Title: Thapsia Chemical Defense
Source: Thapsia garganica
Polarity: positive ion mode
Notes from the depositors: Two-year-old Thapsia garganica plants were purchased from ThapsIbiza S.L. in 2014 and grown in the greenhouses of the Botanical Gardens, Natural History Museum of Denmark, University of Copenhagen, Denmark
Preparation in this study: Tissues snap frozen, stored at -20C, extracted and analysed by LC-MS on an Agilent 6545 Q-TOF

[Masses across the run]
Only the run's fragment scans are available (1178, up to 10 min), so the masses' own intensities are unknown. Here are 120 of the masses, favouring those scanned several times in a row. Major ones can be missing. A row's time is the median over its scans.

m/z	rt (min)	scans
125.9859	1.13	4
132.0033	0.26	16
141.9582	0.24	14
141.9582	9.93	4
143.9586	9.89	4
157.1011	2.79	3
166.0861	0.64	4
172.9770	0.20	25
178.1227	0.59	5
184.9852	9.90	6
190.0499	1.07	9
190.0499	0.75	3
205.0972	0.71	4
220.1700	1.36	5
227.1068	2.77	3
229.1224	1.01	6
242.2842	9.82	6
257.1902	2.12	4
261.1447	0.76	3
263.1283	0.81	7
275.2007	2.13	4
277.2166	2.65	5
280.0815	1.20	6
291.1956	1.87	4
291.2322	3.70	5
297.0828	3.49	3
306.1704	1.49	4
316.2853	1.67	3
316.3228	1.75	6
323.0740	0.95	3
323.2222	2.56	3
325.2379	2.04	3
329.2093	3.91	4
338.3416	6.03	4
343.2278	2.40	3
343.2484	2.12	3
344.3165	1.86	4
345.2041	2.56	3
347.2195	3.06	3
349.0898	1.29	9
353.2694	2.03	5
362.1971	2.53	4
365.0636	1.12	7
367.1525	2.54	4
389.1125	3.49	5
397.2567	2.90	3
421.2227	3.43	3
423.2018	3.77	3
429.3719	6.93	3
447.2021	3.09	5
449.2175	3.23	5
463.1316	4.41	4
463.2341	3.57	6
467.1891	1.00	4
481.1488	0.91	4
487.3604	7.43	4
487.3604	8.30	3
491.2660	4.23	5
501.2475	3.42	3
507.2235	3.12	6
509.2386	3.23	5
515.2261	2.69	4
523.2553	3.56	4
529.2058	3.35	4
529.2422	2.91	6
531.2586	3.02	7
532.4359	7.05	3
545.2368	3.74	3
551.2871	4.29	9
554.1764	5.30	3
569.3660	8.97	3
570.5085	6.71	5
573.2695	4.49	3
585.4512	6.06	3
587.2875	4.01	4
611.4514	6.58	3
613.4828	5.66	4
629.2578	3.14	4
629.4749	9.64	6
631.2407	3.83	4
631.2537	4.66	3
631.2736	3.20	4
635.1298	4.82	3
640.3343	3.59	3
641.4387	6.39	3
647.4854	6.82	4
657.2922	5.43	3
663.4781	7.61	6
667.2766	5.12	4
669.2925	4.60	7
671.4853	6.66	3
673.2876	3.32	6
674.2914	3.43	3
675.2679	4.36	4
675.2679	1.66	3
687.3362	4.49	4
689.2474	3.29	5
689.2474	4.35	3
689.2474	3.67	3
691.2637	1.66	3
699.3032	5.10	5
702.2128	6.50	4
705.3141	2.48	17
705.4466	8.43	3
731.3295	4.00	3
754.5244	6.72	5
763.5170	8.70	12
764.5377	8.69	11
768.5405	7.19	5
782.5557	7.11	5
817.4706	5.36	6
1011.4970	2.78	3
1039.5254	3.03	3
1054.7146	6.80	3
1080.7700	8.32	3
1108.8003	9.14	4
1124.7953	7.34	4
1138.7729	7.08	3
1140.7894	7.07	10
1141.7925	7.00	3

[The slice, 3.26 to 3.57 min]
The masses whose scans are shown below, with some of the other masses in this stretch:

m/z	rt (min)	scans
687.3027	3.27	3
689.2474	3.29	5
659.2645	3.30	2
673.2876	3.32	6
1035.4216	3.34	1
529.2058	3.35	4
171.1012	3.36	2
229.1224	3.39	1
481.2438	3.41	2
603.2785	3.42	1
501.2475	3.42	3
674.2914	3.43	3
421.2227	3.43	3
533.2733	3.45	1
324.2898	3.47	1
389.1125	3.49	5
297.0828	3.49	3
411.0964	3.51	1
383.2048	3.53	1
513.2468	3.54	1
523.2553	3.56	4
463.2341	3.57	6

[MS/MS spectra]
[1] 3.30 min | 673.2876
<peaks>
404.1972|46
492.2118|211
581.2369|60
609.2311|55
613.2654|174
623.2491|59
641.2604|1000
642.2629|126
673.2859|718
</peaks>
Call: C36H41N4O9+; most likely C36H40N4O9 as [M+H]+. No structure assigned. (p = 0.97)

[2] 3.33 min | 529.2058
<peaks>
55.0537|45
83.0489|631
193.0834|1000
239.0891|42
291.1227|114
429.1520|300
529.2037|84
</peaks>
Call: Likely Neohelmanthicin A, CC=C(C)C(=O)OC(c1cc(OC)c2c(c1)OCO2)C(C)OC(=O)C(C)(O)C(C)OC(=O)C(C)=CC (C26H34O10, [M+Na]+). (p = 0.73). Likely class: Benzodioxoles.
Structure candidates for C26H34O10 [M+Na]+, most likely first: 73% Neohelmanthicin A, CC=C(C)C(=O)OC(c1cc(OC)c2c(c1)OCO2)C(C)OC(=O)C(C)(O)C(C)OC(=O)C(C)=CC; 3% CC=C(C)C(=O)OC(c1cc(OC)c2c(c1)OCO2)C(C)OC(=O)C(C)(OC(=O)C(C)=CC)C(C)O; 24% not listed

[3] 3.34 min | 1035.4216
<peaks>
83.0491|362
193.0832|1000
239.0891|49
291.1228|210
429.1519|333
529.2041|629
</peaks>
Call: Appears at about the same time as scan 2, and together they fit one molecule, C26H34O10, as [M+Na]+ there and [2M+Na]+ here. So this ion is probably C52H68NaO20+.

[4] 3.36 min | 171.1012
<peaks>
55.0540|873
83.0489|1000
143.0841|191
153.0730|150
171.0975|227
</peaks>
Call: C9H15O3+; most likely C9H14O3 as [M+H]+. No structure assigned. (p = 0.76)

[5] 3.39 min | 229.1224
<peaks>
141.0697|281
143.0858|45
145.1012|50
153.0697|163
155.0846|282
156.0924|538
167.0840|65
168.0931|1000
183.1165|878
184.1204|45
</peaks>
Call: Fragment formulas: 183.1165 C14H15+, 155.0846 C12H11+, 153.0697 C12H9+, 141.0697 C11H9+. The ion is C15H17O2+. (p = 1.00)

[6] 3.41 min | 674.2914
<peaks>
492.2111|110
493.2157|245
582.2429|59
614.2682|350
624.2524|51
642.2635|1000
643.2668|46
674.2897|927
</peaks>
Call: C36H41N4O9+; most likely C36H40N4O9 as [M+H]+. No structure assigned. (p = 0.86) Likely class: Tetrapyrroles and derivatives. What was isolated is the M+1 isotope of that ion.

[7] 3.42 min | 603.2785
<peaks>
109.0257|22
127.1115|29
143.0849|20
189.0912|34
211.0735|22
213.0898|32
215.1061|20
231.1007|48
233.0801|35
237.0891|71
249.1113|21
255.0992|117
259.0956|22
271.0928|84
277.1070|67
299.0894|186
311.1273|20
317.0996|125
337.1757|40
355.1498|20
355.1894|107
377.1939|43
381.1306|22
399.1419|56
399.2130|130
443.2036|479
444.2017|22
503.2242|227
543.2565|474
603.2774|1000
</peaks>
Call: [M+Na]+ of C30H44O11; best candidate, uncertain: CC=C(C)C(=O)OC1C(C)=C2C(C1OC(=O)CCCCCCC)C(C)(OC(C)=O)CC(O)C1(O)C2OC(=O)C1(C)O. (p = 0.60).
Structure candidates for C30H44O11 [M+Na]+, most likely first: 60% CC=C(C)C(=O)OC1C(C)=C2C(C1OC(=O)CCCCCCC)C(C)(OC(C)=O)CC(O)C1(O)C2OC(=O)C1(C)O; 7% CC=C(C)C(=O)OC1C(C)=C2C(C1OC(=O)CCCCCCC)C(C)(OC(C)=O)CC1OC(=O)C(C)(O)C1(O)C2O; 33% not listed

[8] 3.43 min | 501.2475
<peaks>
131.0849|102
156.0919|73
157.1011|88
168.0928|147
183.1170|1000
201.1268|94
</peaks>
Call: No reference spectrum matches. No confident formula. Low-mass fragments fit 157.1011 C12H13+, 131.0849 C10H11+.

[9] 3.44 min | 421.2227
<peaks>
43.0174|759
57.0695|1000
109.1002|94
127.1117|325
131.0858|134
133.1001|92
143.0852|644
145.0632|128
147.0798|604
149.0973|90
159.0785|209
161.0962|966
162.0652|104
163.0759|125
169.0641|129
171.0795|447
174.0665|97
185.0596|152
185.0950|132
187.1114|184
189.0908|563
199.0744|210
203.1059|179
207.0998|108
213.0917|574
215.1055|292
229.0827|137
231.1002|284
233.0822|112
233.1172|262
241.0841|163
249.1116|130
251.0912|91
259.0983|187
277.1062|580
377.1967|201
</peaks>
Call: C23H33O7+; most likely C23H32O7 as [M+H]+. No structure assigned. (p = 0.86)

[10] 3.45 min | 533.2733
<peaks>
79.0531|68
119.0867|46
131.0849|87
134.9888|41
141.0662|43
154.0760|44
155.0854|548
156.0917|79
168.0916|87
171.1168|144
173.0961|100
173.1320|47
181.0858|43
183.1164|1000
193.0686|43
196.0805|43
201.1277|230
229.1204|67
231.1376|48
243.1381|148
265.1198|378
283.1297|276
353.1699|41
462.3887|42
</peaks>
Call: Ion formula probably C27H42NaO9+. A better scan would help confirm this. (p = 0.80)

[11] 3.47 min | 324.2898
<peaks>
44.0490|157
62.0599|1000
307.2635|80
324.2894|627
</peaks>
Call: Assigned product ions: 307.2635 C20H35O2+, 62.0599 C2H8NO+, 44.0490 C2H6N+. Level 3: NAE 18:2 | C20H37NO2 | [M+H]+. The chain is known only by its carbons and double bonds.

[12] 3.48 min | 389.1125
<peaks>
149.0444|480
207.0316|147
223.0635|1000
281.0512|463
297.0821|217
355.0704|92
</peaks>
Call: Likely siloxane background ion. (p = 0.95)

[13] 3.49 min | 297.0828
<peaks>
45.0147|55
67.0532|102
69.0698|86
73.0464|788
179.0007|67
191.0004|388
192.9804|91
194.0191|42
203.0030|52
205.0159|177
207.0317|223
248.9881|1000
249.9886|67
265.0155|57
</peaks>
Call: Likely siloxane background ion. (p = 0.95)

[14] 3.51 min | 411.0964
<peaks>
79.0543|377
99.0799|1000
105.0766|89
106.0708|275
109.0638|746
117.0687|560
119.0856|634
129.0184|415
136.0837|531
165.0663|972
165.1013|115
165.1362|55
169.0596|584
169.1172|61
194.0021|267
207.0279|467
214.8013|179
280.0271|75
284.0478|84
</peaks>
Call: Likely siloxane background ion. A better scan would help confirm this. (p = 0.91)

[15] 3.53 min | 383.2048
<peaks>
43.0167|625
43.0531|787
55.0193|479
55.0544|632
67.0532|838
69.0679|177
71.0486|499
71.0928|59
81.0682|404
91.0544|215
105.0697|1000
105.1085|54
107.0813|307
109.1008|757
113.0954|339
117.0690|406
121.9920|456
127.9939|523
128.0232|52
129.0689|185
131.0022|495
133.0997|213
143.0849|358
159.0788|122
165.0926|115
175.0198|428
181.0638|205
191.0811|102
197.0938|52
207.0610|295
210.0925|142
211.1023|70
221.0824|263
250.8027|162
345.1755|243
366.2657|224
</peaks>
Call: [M+Na]+ of C18H32O7; best candidate, uncertain: Tributyl citrate, CCCCOC(=O)CC(O)(CC(=O)OCCCC)C(=O)OCCCC. (p = 0.69). Likely class: Carboxylic acids and derivatives. A better scan would help confirm this.
Structure candidates for C18H32O7 [M+Na]+, most likely first: 69% Tributyl citrate, CCCCOC(=O)CC(O)(CC(=O)OCCCC)C(=O)OCCCC; 5% tributan-2-yl 2-hydroxypropane-1,2,3-tricarboxylate, CCC(C)OC(=O)CC(O)(CC(=O)OC(C)CC)C(=O)OC(C)CC; 3% tris(2-methylpropyl) 2-hydroxypropane-1,2,3-tricarboxylate, CC(C)COC(=O)CC(O)(CC(=O)OCC(C)C)C(=O)OCC(C)C; 23% not listed

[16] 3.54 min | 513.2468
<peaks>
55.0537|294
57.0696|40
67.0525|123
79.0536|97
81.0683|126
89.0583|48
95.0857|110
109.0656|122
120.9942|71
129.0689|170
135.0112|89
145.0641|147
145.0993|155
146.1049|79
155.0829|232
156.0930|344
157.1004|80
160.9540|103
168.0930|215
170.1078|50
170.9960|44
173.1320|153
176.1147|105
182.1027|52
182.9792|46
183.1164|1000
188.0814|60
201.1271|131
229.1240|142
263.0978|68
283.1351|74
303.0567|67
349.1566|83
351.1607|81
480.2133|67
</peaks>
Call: Ion formula probably C29H37O8+. (p = 0.61)

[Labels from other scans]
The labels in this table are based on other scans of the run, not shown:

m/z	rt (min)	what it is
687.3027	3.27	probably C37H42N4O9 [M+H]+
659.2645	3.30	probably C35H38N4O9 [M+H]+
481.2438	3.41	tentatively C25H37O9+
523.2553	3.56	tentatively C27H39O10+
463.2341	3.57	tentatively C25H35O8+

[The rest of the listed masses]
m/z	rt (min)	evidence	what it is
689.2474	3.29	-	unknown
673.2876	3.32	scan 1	probably C36H40N4O9 [M+H]+
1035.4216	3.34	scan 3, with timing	probably [2M+Na]+ of the molecule that gives 529.2058 (likely Neohelmanthicin A)
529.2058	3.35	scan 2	likely Neohelmanthicin A, C26H34O10 [M+Na]+
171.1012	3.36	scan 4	probably C9H14O3 [M+H]+
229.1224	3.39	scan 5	C15H17O2+
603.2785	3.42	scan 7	tentatively CC=C(C)C(=O)OC1C(C)=C2C(C1OC(=O)CCCCCCC)C(C)(OC(C)=O)CC(O)C1(O)C2OC(=O)C1(C)O, C30H44O11 [M+Na]+
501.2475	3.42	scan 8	unknown
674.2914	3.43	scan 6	perhaps an isotope peak of C36H41N4O9+
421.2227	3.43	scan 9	probably C23H32O7 [M+H]+
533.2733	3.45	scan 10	tentatively C27H42NaO9+
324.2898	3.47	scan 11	NAE 18:2, C20H37NO2 [M+H]+
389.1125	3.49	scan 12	probably a siloxane background ion
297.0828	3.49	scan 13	probably a siloxane background ion
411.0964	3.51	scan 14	probably a siloxane background ion
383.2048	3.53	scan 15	tentatively Tributyl citrate, C18H32O7 [M+Na]+, usually a lab contaminant
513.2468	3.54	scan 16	tentatively C29H37O8+

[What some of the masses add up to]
- At 3.35 min, 2 masses probably come from one molecule, likely Neohelmanthicin A (C26H34O10): 529.2058 [M+Na]+ and 1035.4216 [2M+Na]+.